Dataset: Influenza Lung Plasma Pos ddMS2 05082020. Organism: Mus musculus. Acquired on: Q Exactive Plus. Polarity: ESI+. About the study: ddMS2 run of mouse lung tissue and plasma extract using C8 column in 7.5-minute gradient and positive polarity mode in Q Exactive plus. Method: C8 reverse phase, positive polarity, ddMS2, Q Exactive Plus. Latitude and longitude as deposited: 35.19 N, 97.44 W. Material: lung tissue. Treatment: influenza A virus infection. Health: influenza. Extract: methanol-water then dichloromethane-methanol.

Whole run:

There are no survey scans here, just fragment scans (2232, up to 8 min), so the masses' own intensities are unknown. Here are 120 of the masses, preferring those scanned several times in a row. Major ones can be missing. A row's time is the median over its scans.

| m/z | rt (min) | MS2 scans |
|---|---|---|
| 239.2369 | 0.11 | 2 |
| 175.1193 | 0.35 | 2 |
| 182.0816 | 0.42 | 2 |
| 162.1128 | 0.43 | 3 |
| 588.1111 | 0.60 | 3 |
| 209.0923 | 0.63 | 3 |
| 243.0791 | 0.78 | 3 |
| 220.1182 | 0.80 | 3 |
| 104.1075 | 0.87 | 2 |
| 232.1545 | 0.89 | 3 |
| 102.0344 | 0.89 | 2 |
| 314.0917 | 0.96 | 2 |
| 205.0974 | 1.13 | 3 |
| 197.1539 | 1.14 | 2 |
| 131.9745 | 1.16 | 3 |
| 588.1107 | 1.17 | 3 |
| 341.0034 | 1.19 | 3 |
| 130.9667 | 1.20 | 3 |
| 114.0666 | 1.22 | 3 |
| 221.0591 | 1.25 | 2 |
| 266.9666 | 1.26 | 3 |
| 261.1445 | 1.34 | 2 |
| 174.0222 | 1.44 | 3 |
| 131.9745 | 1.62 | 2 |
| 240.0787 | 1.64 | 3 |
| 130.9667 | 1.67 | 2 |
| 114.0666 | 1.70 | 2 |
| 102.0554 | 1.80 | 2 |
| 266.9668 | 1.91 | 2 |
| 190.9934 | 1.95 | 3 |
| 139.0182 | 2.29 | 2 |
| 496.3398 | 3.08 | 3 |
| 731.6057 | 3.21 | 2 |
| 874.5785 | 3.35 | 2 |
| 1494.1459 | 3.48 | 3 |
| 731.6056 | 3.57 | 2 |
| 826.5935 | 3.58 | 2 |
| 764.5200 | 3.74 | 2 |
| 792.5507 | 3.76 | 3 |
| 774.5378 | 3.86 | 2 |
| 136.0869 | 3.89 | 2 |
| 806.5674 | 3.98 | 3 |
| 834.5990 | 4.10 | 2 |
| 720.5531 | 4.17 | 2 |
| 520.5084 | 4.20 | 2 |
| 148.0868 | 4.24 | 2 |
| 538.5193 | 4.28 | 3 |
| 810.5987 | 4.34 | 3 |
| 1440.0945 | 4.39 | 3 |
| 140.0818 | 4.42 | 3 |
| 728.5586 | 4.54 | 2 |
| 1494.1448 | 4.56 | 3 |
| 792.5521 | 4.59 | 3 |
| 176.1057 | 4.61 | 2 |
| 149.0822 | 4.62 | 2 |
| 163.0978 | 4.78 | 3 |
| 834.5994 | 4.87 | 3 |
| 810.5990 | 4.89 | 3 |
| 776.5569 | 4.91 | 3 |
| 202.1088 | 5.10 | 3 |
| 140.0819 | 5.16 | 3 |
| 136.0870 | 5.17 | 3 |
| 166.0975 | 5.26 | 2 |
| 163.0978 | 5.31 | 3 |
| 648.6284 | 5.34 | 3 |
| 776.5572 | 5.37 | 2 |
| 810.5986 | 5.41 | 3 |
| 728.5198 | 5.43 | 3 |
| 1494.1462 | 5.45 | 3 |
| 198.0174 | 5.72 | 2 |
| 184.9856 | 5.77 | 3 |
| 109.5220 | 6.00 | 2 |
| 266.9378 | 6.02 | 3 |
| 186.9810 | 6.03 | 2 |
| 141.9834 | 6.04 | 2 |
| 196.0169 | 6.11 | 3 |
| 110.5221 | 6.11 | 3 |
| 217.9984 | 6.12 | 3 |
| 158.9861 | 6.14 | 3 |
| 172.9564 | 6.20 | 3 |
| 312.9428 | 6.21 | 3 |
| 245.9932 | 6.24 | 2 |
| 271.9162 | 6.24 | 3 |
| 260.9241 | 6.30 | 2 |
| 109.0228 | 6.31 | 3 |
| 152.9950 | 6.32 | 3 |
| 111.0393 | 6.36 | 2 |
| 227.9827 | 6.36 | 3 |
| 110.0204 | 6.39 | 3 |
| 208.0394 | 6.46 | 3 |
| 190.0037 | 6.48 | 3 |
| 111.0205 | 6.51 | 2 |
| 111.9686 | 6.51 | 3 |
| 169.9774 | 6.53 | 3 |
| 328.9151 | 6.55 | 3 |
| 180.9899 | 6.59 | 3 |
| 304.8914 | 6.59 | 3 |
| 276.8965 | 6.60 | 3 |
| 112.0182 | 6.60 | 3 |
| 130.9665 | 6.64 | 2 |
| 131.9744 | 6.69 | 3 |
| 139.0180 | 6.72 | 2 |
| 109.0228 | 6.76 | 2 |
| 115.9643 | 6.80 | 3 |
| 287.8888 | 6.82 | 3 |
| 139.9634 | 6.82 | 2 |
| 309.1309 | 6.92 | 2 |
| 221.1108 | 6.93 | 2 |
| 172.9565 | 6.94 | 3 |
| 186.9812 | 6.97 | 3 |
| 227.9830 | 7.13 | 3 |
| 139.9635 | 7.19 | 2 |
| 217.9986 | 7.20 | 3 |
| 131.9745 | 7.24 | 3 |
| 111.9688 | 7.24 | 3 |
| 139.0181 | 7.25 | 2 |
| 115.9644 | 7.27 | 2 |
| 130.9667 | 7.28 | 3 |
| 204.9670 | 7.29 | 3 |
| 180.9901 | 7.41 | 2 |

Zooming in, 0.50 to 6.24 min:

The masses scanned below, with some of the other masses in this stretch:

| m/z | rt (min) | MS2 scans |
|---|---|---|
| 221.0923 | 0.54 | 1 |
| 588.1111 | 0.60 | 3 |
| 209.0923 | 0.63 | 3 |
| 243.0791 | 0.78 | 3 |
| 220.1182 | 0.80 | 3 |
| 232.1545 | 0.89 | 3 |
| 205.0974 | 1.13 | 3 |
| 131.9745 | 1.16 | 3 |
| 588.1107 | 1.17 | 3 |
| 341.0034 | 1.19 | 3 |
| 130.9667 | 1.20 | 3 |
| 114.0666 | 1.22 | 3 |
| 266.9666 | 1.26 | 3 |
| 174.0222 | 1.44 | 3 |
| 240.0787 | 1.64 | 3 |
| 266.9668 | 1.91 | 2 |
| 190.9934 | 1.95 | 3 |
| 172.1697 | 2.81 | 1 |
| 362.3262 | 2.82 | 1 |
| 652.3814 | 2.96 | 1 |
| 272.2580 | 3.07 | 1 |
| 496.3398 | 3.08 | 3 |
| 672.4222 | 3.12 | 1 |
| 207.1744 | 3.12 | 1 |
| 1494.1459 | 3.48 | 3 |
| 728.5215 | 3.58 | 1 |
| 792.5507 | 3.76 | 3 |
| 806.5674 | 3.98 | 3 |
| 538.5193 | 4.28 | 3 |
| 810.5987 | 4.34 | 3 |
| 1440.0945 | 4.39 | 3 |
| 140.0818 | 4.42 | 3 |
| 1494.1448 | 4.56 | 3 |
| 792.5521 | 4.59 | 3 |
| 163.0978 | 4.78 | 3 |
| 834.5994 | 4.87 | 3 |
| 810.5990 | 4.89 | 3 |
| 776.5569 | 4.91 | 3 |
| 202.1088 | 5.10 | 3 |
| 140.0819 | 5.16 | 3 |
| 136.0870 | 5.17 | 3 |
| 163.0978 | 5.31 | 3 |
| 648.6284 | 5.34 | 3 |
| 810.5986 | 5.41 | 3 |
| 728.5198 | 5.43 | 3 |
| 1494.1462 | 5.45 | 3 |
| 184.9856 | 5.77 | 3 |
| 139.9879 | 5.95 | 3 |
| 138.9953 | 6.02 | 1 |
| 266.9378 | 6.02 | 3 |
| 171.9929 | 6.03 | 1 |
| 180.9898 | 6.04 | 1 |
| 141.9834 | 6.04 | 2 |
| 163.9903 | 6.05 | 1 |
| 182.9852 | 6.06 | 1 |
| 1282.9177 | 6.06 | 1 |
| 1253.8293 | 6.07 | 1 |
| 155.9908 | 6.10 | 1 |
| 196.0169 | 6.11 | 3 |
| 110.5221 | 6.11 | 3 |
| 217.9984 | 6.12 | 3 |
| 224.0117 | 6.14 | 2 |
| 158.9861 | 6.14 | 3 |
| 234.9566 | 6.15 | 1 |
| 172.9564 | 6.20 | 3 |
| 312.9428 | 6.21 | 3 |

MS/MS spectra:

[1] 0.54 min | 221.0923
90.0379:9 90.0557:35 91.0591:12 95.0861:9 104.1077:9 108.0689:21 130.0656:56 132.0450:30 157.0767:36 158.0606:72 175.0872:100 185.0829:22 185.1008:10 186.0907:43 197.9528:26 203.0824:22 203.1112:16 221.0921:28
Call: Best ion formula, uncertain: C11H13N2O3+. Confidence 0.69.
Possible structures for C11H12N2O3 [M+H]+ (probability):
- Oxindolylalanine, NC(CC1C(=O)Nc2ccccc21)C(=O)O: 30%
- 2-amino-3-(3-hydroxyindol-3-yl)propanoic acid, NC(CC1(O)C=Nc2ccccc21)C(=O)O: 4%
- other: 66%
Peaks:
- 221.0921: C11H13N2O3+ precursor
- 203.0824: C11H11N2O2+ (H2O lost)
- 175.0872: C10H11N2O+ (CH2O2 lost)
- 158.0606: C10H8NO+ (CH5NO2 lost)
- 157.0767: C10H9N2+ (CH2O2 + H2O lost)
- 132.0450: C8H6NO+ (C3H7NO2 lost)
- 130.0656: C9H8N+ (C2H5NO3 lost)
- 108.0689: C6H8N2+•
- 95.0861: C7H11+
- 90.0557: C3H8NO2+

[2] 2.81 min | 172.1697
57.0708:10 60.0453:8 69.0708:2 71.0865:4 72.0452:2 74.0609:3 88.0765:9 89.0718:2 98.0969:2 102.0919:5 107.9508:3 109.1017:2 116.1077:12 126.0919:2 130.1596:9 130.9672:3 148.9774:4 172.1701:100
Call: Ion C10H22NO+, likely [M+H]+ of C10H21NO; structure open. Confidence 0.95.
Peaks:
- 172.1701: C10H22NO+ precursor
- 130.1596: C8H20N+ (C2H2O lost)
- 116.1077: C6H14NO+ (C4H8 lost)
- 109.1017: C8H13+
- 102.0919: C5H12NO+ (C5H10 lost)
- 98.0969: C6H12N+ (C4H10O lost)
- 88.0765: C4H10NO+ (C6H12 lost)
- 74.0609: C3H8NO+ (C7H14 lost)
- 72.0452: C3H6NO+
- 71.0865: C5H11+
- 69.0708: C5H9+
- 60.0453: C2H6NO+
- 57.0708: C4H9+

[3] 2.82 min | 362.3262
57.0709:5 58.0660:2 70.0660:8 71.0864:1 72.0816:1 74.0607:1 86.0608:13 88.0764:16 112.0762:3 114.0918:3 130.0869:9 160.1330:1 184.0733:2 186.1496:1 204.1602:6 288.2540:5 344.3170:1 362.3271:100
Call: The ion is C20H44NO4+. Confidence 0.99.
Peaks:
- 362.3271: C20H44NO4+ precursor
- 344.3170: C20H42NO3+ (H2O lost)
- 288.2540: C16H34NO3+ (C4H10O lost)
- 204.1602: C10H22NO3+
- 186.1496: C10H20NO2+
- 130.0869: C6H12NO2+
- 114.0918: C6H12NO+
- 112.0762: C6H10NO+
- 88.0764: C4H10NO+
- 86.0608: C4H8NO+
- 74.0607: C3H8NO+
- 72.0816: C4H10N+
- 71.0864: C5H11+
- 70.0660: C4H8N+
- 58.0660: C3H8N+
- 57.0709: C4H9+

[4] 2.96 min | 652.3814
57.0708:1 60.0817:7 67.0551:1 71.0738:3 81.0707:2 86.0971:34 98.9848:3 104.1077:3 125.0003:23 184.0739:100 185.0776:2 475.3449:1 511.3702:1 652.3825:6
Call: Best ion formula, uncertain: C31H59NO11P+.
Peaks:
- 652.3825: C31H59NO11P+ precursor
- 184.0739: C5H15NO4P+
- 125.0003: C2H6O4P+
- 86.0971: C5H12N+
- 60.0817: C3H10N+

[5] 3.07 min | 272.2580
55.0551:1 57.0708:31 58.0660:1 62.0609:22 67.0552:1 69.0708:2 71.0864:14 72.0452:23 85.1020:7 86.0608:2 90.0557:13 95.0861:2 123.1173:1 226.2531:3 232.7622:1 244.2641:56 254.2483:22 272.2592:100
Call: Ion C16H34NO2+, likely [M+H]+ of C16H33NO2; structure open. Confidence 0.88.
Peaks:
- 272.2592: C16H34NO2+ precursor
- 254.2483: C16H32NO+ (H2O lost)
- 244.2641: C15H34NO+ (CO lost)
- 226.2531: C15H32N+ (CH2O2 lost)
- 90.0557: C3H8NO2+
- 85.1020: C6H13+
- 72.0452: C3H6NO+
- 71.0864: C5H11+
- 62.0609: C2H8NO+
- 57.0708: C4H9+

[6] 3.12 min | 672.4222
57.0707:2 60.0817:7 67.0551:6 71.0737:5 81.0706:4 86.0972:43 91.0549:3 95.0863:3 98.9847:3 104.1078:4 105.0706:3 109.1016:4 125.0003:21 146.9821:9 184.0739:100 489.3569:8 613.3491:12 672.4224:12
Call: The ion is C35H63NO9P+. Confidence 0.96.
Peaks:
- 672.4224: C35H63NO9P+ precursor
- 184.0739: C5H15NO4P+
- 125.0003: C2H6O4P+
- 86.0972: C5H12N+
- 67.0551: C5H7+
- 60.0817: C3H10N+

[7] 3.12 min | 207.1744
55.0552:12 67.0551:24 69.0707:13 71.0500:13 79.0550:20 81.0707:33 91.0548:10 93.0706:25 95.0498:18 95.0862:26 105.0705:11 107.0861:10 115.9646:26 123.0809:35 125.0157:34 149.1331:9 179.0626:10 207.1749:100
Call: The ion is C14H23O+. Confidence 1.00.
Possible structures for C14H22O [M+H]+ (probability):
- tetradeca-3,5,7-trien-2-one, CCCCCCC=CC=CC=CC(C)=O: 13%
- other: 87%
Peaks:
- 207.1749: C14H23O+ precursor
- 149.1331: C11H17+ (C3H6O lost)
- 123.0809: C8H11O+ (C6H12 lost)
- 107.0861: C8H11+
- 105.0705: C8H9+
- 95.0862: C7H11+
- 95.0498: C6H7O+
- 93.0706: C7H9+
- 91.0548: C7H7+
- 81.0707: C6H9+
- 79.0550: C6H7+
- 71.0500: C4H7O+
- 69.0707: C5H9+
- 67.0551: C5H7+
- 55.0552: C4H7+

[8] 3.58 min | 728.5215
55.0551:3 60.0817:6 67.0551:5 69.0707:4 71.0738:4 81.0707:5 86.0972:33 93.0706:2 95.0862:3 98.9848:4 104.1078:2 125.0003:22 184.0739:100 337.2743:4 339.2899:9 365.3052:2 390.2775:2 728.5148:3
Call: The ion is C38H76NNaO8P+. This ion alone may not settle the call. Confidence 0.96.
Peaks:
- 86.0972: C5H12N+
- 81.0707: C6H9+
- 67.0551: C5H7+
- 60.0817: C3H10N+

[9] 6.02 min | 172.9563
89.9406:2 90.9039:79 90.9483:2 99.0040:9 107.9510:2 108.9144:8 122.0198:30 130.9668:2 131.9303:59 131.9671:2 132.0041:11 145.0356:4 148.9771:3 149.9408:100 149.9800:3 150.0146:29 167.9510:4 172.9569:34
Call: Likely inorganic or metal-containing ion. Confidence 0.80.

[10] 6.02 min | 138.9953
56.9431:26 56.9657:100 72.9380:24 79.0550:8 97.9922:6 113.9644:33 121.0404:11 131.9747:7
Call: Likely inorganic or metal-containing ion. Confidence 0.80.

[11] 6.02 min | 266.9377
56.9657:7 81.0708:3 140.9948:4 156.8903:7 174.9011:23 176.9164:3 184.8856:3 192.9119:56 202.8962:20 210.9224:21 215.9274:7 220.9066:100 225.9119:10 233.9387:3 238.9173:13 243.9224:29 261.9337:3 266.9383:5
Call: Likely inorganic or metal-containing ion. Confidence 0.80.

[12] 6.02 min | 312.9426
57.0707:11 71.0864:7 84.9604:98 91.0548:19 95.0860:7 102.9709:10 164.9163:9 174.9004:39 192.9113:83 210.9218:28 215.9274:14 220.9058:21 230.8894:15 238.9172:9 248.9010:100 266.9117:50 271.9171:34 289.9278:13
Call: Likely inorganic or metal-containing ion. Confidence 0.80.

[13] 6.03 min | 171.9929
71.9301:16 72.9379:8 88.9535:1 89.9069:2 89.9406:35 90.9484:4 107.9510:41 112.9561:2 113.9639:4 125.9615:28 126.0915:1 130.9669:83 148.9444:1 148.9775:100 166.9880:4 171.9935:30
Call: Likely inorganic or metal-containing ion. Confidence 0.80.

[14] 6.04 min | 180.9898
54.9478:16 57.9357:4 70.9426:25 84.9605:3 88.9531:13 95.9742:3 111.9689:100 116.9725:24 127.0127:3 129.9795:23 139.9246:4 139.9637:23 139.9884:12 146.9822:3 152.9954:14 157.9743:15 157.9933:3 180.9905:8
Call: Likely inorganic or metal-containing ion. Confidence 0.80.

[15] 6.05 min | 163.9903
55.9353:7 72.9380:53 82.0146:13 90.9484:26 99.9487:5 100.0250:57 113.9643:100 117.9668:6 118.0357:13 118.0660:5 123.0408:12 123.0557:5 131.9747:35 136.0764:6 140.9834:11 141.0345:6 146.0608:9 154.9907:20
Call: Reads as iron adduct ion (FeC5H6N3+). Confidence 0.89.

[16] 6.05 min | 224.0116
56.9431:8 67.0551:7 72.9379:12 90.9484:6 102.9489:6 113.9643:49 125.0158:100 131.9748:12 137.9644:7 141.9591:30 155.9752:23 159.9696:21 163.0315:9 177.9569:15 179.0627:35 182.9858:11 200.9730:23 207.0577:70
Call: Likely inorganic or metal-containing ion. Confidence 0.80.

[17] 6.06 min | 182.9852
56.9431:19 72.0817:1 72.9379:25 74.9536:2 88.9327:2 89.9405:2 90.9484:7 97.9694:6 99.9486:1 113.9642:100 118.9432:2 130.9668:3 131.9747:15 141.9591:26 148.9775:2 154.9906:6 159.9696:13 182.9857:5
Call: Likely inorganic or metal-containing ion. Confidence 0.80.

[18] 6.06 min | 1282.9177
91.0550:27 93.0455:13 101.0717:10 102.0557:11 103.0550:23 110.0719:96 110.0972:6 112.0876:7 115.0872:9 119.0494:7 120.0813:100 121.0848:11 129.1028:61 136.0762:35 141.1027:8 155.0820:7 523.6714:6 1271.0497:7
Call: Low-mass fragments fit 120.0813 C8H10N+, 115.0872 C5H11N2O+, 112.0876 C5H10N3+, 110.0972 C7H12N+, 110.0719 C5H8N3+, 103.0550 C8H7+, 102.0557 C4H8NO2+, 101.0717 C4H9N2O+, 93.0455 C5H5N2+, 91.0550 C7H7+.

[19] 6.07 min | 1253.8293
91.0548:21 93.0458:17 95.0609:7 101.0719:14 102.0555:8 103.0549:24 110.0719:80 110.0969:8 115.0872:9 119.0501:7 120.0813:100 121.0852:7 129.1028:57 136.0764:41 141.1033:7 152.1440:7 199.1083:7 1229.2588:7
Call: Low-mass fragments fit 152.1440 C10H18N+, 141.1033 C7H13N2O+, 120.0813 C8H10N+, 115.0872 C5H11N2O+, 110.0969 C7H12N+, 110.0719 C5H8N3+, 103.0549 C8H7+, 102.0555 C4H8NO2+, 101.0719 C4H9N2O+, 95.0609 C5H7N2+, 93.0458 C5H5N2+, 91.0548 C7H7+.

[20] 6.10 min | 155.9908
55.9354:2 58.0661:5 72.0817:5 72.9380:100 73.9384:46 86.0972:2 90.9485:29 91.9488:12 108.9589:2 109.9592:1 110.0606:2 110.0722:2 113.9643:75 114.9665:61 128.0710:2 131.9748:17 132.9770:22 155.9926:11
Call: Likely inorganic or metal-containing ion. Confidence 0.80.

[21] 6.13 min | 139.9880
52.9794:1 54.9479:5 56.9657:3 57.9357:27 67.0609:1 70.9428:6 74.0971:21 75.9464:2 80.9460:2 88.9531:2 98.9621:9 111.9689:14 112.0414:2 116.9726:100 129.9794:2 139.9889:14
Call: Likely inorganic or metal-containing ion. Confidence 0.80.

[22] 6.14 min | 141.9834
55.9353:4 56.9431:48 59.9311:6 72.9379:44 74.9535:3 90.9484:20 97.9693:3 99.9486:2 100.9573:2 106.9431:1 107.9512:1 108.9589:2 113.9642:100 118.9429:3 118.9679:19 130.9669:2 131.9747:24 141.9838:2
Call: Likely inorganic or metal-containing ion. Confidence 0.80.

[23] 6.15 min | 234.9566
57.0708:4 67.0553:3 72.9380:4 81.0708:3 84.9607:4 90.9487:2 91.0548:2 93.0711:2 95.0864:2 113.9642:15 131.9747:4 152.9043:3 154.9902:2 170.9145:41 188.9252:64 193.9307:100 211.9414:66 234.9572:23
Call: Likely inorganic or metal-containing ion. Confidence 0.80.

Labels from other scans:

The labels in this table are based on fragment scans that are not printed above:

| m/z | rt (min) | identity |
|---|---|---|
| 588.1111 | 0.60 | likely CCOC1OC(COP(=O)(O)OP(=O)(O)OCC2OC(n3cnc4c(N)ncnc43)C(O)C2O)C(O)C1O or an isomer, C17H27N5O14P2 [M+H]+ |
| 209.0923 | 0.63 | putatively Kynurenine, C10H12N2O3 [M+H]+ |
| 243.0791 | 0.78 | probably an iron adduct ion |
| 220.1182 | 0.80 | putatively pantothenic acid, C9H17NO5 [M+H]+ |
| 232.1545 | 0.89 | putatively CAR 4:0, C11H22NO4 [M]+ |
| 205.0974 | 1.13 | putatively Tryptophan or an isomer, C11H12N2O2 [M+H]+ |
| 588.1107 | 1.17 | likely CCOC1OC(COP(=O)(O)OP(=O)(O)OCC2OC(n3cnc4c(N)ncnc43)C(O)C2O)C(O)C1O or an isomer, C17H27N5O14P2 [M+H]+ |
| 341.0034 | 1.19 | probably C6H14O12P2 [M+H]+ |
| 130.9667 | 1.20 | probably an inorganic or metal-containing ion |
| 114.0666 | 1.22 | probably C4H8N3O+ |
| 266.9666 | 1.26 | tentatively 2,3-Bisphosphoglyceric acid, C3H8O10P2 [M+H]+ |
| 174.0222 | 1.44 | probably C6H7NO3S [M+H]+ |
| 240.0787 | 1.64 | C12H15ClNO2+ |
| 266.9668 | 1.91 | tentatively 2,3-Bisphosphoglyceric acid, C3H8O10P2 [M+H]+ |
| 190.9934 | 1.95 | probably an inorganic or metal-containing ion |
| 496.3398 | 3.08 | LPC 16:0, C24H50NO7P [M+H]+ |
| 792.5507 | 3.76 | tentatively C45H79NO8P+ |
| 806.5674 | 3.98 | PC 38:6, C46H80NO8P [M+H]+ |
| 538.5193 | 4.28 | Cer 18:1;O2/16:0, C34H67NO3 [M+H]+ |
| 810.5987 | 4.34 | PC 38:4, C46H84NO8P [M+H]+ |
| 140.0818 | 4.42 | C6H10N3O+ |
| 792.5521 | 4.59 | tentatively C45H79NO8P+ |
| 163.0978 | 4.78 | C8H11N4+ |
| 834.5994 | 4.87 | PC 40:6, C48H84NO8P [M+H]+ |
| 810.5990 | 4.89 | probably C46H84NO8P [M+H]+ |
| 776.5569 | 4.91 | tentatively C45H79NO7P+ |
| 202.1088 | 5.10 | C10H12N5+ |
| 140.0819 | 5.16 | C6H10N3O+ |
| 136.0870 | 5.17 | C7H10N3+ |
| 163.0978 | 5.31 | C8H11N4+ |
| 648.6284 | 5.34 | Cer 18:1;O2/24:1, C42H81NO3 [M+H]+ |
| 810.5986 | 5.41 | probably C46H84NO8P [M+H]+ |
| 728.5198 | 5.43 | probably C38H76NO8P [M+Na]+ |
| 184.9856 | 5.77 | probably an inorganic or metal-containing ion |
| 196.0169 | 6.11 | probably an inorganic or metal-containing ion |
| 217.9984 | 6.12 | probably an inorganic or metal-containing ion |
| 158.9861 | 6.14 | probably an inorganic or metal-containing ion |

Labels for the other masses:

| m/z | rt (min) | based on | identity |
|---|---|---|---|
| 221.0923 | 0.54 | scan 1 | tentatively C11H13N2O3+ |
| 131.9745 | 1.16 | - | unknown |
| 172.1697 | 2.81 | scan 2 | probably C10H21NO [M+H]+ |
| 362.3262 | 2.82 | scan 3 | C20H44NO4+ |
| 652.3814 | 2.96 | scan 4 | tentatively C31H59NO11P+ |
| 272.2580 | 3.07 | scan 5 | probably C16H33NO2 [M+H]+ |
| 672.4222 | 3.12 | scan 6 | C35H63NO9P+ |
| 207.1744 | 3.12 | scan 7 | C14H23O+ |
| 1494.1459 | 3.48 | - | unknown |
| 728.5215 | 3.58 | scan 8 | probably C38H76NNaO8P+ |
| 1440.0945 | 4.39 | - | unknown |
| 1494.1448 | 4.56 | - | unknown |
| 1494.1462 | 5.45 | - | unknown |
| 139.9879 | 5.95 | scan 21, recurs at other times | probably an inorganic or metal-containing ion (perhaps background, or a peak's tail) |
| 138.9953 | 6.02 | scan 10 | probably an inorganic or metal-containing ion |
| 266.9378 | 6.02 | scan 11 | probably an inorganic or metal-containing ion |
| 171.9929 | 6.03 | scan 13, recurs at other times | probably an inorganic or metal-containing ion (perhaps background, or a peak's tail) |
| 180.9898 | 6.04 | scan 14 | probably an inorganic or metal-containing ion |
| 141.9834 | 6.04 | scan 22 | probably an inorganic or metal-containing ion |
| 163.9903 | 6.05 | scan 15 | probably an iron adduct ion |
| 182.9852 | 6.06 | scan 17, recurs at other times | probably an inorganic or metal-containing ion (perhaps background, or a peak's tail) |
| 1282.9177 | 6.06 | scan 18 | unknown |
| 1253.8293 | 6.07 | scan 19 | unknown |
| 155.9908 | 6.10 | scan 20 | probably an inorganic or metal-containing ion |
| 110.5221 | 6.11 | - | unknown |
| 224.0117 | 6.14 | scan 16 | probably an inorganic or metal-containing ion |
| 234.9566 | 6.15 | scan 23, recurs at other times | probably an inorganic or metal-containing ion (perhaps background, or a peak's tail) |
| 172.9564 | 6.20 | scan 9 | probably an inorganic or metal-containing ion |
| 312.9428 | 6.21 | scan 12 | probably an inorganic or metal-containing ion |